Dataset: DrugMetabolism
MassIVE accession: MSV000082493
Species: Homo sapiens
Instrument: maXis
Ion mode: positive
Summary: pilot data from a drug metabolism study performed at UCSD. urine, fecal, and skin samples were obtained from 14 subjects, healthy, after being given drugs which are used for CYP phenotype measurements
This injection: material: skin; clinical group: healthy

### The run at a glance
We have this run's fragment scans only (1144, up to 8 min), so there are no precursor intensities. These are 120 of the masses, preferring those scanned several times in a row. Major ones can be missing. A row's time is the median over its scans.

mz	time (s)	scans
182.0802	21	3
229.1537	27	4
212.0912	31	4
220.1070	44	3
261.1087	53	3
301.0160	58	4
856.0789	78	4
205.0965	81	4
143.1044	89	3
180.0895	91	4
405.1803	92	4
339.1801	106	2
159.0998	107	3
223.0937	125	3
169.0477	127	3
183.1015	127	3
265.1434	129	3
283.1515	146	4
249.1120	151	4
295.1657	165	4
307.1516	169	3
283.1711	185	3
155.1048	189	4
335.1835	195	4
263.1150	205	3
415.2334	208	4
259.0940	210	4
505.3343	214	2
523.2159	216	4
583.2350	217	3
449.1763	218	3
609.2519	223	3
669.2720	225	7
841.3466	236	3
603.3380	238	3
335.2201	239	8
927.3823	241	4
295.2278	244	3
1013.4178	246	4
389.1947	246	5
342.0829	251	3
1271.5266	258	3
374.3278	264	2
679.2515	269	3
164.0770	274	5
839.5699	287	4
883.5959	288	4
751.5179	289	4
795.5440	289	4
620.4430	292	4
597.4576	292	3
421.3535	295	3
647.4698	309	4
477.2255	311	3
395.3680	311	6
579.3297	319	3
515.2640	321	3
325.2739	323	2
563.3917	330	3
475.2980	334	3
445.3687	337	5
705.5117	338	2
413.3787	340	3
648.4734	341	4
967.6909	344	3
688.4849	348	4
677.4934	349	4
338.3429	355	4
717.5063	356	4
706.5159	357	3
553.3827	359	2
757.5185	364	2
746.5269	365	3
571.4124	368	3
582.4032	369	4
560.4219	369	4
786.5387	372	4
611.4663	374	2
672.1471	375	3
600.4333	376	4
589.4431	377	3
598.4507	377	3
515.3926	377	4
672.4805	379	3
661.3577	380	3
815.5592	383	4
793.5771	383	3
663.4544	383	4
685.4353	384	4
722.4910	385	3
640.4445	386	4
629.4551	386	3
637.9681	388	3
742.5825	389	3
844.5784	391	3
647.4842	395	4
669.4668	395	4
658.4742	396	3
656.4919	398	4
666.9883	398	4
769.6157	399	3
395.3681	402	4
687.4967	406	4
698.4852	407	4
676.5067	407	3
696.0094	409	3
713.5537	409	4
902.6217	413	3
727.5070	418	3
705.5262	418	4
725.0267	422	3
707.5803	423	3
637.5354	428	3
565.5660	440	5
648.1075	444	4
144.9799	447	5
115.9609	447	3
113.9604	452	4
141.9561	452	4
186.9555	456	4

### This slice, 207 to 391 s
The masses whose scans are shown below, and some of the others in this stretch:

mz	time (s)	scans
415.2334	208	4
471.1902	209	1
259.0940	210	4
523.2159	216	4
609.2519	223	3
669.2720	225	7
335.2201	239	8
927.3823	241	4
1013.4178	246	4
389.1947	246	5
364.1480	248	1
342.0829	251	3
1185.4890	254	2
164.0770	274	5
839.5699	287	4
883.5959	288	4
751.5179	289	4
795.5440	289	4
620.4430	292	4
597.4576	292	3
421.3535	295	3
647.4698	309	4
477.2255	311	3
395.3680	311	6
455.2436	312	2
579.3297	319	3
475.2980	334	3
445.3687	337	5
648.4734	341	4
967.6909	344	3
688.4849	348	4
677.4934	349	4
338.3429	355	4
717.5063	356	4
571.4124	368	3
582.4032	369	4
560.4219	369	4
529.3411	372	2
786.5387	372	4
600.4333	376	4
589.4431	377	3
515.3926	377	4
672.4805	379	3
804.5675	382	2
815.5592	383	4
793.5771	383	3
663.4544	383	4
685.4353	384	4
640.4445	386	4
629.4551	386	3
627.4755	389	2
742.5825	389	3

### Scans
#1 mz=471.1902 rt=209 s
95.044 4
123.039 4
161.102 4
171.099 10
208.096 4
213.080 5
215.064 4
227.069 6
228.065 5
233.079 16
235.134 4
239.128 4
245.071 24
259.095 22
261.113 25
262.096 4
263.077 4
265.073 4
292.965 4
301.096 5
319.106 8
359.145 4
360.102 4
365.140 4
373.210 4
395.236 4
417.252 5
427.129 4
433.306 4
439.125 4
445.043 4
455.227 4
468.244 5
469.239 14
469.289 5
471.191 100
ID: Losses from the precursor: H3PO4 to 373.210.

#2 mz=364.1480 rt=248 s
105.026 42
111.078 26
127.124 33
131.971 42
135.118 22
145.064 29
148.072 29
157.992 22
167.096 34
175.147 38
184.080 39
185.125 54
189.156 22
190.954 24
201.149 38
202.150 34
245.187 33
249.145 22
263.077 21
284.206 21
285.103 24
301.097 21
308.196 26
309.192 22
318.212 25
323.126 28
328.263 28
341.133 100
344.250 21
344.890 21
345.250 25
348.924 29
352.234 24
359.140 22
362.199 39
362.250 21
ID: Small ions: 135.118 C10H15+, 127.124 C7H15N2+.

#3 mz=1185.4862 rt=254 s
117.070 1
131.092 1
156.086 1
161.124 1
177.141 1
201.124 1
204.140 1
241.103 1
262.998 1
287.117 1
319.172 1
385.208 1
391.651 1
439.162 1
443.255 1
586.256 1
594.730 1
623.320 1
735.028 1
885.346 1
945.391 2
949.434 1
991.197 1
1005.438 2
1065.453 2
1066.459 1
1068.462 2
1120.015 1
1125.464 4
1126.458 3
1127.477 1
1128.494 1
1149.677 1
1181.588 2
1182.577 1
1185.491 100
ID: Losses from the precursor: C2H4O2 to 1125.464. Small ions: 117.070 C9H9+.

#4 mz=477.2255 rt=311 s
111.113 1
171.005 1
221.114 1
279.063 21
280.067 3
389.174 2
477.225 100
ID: Tentatively CC(C)C(=O)OCC(C)(C)C(OC(=O)c1ccccc1C(=O)OCc1ccccc1)C(C)C or a related isomer (C27H34O6, [M+Na]+). Confidence 0.55. Likely class: Benzene and substituted derivatives.

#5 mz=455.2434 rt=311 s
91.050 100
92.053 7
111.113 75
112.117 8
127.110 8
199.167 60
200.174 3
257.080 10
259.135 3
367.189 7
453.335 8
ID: Elutes with scan 4, and the two masses fit one molecule, C27H34O6, as [M+Na]+ there and [M+H]+ here. That would make the ion C27H35O6+.

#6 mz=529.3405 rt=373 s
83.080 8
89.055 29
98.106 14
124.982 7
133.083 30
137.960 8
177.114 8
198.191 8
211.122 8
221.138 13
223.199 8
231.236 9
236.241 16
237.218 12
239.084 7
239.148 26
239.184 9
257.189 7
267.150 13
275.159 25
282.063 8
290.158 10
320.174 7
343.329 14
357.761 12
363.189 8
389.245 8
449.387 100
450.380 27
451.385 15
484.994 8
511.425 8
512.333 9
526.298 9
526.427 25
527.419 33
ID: Tentative composition C25H53O9S+. This scan alone may not settle the call. Much of the strong signal is not assigned to this ion.

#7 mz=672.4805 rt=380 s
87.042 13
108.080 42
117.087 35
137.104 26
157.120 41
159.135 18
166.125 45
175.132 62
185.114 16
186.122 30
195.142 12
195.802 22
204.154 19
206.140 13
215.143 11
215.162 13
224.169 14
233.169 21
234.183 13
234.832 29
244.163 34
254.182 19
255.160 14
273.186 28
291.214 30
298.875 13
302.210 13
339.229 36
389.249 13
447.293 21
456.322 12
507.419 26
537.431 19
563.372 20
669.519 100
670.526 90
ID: Small ions: 108.080 C7H10N+, 87.042 C4H7O2+.

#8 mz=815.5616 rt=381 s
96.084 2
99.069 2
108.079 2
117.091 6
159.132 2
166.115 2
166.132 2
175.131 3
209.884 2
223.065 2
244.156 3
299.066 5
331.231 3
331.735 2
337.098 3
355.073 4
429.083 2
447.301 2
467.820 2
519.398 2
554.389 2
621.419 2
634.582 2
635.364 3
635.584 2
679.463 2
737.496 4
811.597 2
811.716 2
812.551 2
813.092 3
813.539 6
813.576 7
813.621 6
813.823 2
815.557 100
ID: Tentative composition C46H81NaO8P+. This ion alone may not settle the call.

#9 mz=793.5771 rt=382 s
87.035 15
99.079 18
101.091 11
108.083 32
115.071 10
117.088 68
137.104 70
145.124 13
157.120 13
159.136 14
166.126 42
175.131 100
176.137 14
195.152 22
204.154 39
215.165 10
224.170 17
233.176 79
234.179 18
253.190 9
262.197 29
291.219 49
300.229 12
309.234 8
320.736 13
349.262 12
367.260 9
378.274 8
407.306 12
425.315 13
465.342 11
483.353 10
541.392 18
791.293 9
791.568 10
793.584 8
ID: Tentative composition C46H82O8P+. This ion alone may not settle the call.

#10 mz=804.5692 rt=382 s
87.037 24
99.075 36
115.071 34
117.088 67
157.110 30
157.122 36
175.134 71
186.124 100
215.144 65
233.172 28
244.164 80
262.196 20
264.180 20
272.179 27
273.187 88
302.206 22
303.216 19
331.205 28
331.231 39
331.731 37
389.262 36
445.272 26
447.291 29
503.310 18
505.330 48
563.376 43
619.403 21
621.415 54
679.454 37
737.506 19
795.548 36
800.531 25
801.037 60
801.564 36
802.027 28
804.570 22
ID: Tentative composition C45H79N3O7P+. This ion alone may not settle the call. Confidence 0.53.

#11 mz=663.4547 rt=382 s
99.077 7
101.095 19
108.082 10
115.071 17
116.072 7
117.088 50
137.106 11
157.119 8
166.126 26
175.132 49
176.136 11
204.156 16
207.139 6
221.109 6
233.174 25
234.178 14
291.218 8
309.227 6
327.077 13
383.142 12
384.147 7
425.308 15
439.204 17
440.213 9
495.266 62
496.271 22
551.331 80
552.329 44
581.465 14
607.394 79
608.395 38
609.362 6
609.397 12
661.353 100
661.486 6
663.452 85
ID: Losses from the precursor: C4H8 to 607.394. The ion is C42H64O4P+. Confidence 0.98. Likely class: Organic phosphoric acids and derivatives.

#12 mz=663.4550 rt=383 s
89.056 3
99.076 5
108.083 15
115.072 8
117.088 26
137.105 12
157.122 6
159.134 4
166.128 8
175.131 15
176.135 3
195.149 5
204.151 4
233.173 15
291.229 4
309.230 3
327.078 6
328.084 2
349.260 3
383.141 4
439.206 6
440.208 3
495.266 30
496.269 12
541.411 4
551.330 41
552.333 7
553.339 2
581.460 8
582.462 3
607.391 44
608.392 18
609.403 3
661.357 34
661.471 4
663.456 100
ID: Losses from the precursor: C4H8 to 607.391. Tentatively Tris(2,4-di-tert-butylphenyl)phosphate, CC(C)(C)c1ccc(OP(=O)(Oc2ccc(C(C)(C)C)cc2C(C)(C)C)Oc2ccc(C(C)(C)C)cc2C(C)(C)C)c(C(C)(C)C)c1 (C42H63O4P, [M+H]+).

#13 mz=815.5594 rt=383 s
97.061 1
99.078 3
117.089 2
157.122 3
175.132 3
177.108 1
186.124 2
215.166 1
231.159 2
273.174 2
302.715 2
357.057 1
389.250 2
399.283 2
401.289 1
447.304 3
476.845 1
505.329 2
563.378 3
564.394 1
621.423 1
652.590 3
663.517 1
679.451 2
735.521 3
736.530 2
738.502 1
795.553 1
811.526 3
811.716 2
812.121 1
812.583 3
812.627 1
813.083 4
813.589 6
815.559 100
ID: Tentative composition C46H81NaO8P+. This ion alone may not settle the call.

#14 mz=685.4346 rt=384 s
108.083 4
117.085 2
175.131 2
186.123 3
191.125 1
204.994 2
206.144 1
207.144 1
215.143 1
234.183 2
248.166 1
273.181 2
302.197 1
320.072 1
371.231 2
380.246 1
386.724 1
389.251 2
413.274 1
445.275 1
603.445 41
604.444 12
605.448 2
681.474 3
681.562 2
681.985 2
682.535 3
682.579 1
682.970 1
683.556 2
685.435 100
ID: Comes out with scan 12, and together they fit one molecule, C42H63O4P, as [M+H]+ there and [M+Na]+ here. Tentatively Tris(2,4-di-tert-butylphenyl)phosphate, CC(C)(C)c1ccc(OP(=O)(Oc2ccc(C(C)(C)C)cc2C(C)(C)C)Oc2ccc(C(C)(C)C)cc2C(C)(C)C)c(C(C)(C)C)c1 or a related isomer (C42H63O4P, [M+Na]+). This ion alone may not settle the call. Confidence 0.53.

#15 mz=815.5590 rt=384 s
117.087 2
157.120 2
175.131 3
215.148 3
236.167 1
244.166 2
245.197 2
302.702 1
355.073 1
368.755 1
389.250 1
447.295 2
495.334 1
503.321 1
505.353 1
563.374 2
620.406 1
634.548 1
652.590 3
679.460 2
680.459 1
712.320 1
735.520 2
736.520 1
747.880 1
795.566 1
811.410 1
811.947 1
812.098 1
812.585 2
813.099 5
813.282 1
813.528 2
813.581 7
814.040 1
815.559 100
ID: Tentative composition C46H81NaO8P+. This ion alone may not settle the call.

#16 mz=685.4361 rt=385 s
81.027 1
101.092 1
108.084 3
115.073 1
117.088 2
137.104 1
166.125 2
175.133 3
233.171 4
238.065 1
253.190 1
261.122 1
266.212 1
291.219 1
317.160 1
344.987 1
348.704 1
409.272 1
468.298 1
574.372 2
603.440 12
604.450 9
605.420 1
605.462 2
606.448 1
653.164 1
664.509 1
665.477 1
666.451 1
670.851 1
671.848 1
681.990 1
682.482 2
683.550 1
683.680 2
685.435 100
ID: Elutes with scan 12, and the two masses fit one molecule, C42H63O4P, as [M+H]+ there and [M+Na]+ here. That would make the ion C42H63NaO4P+.

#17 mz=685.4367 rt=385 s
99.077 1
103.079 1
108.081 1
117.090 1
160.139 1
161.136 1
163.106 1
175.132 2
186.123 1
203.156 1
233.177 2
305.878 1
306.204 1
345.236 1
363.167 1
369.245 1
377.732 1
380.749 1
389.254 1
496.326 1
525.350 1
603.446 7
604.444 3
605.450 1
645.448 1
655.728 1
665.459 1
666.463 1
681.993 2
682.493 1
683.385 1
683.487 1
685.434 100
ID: Elutes with scan 12, and together they fit one molecule, C42H63O4P, as [M+H]+ there and [M+Na]+ here. So this ion is probably C42H63NaO4P+.

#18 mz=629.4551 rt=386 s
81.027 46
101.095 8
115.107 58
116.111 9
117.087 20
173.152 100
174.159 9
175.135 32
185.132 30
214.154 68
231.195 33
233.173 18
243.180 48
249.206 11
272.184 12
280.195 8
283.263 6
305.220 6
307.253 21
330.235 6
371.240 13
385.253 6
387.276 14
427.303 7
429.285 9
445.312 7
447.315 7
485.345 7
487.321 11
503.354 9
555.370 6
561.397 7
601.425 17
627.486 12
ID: Losses from the precursor: C2H4 to 601.425. Small ions: 174.159 C8H20N3O+.

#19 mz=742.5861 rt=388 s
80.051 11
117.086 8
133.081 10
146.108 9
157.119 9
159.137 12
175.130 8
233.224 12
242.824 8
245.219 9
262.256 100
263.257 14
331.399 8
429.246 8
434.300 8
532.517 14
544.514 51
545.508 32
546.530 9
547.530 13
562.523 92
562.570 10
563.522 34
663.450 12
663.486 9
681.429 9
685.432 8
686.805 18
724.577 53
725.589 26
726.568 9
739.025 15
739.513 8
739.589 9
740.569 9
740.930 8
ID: Losses from the precursor: H2O to 724.577, C6H12O6 to 562.523. Tentative composition C42H80NO9+. Confidence 0.74.

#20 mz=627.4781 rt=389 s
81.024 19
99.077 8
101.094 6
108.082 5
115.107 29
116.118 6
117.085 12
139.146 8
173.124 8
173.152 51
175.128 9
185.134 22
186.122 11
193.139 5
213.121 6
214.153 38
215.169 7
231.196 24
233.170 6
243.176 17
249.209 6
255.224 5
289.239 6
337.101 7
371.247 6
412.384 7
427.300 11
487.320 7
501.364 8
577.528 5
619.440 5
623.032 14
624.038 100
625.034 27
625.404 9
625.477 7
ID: Small ions: 139.146 C10H19+, 116.118 C5H14N3+, 108.082 C7H10N+.

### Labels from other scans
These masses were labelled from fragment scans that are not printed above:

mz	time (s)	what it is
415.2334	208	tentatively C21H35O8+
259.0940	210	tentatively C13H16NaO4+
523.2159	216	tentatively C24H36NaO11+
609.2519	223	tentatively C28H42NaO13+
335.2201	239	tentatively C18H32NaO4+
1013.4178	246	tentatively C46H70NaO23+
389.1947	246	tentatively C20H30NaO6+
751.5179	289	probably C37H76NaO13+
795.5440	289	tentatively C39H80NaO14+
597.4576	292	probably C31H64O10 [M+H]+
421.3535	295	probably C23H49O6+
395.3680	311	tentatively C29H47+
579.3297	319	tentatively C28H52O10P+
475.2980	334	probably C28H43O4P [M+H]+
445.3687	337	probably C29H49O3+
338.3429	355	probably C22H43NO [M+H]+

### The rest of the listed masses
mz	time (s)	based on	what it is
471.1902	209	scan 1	unknown
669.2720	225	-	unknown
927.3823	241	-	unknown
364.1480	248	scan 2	unknown
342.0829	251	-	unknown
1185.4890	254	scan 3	unknown
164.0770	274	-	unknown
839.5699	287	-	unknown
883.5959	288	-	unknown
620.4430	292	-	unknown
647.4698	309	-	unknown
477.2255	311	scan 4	tentatively CC(C)C(=O)OCC(C)(C)C(OC(=O)c1ccccc1C(=O)OCc1ccccc1)C(C)C or an isomer, C27H34O6 [M+Na]+, usually a lab contaminant
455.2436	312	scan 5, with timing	probably [M+H]+ of the molecule that gives 477.2255 (C27H34O6), usually a lab contaminant
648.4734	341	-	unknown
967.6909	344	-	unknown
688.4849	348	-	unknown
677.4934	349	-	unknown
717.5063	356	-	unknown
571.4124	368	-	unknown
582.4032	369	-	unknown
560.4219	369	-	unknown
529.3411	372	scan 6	tentatively C25H53O9S+ (the spectrum may be mixed)
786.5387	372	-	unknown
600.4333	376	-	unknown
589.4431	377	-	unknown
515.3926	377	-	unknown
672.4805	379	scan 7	unknown
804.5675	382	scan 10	tentatively C45H79N3O7P+
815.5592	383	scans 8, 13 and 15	tentatively C46H81NaO8P+
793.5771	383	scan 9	tentatively C46H82O8P+
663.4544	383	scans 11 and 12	tentatively Tris(2,4-di-tert-butylphenyl)phosphate, C42H63O4P [M+H]+, usually a lab contaminant
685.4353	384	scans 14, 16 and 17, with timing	probably [M+Na]+ of the molecule that gives 663.4544 (tentatively Tris(2,4-di-tert-butylphenyl)phosphate), usually a lab contaminant
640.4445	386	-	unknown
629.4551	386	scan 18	unknown
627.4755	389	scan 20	unknown
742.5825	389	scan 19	tentatively C42H80NO9+

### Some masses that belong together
- At 311 s, 2 masses probably come from one molecule, tentatively CC(C)C(=O)OCC(C)(C)C(OC(=O)c1ccccc1C(=O)OCc1ccccc1)C(C)C or an isomer (C27H34O6), usually a lab contaminant: 477.2255 [M+Na]+ and 455.2436 [M+H]+.
- At 383 s, 2 masses probably come from one molecule, tentatively Tris(2,4-di-tert-butylphenyl)phosphate (C42H63O4P), usually a lab contaminant: 663.4544 [M+H]+ and 685.4353 [M+Na]+.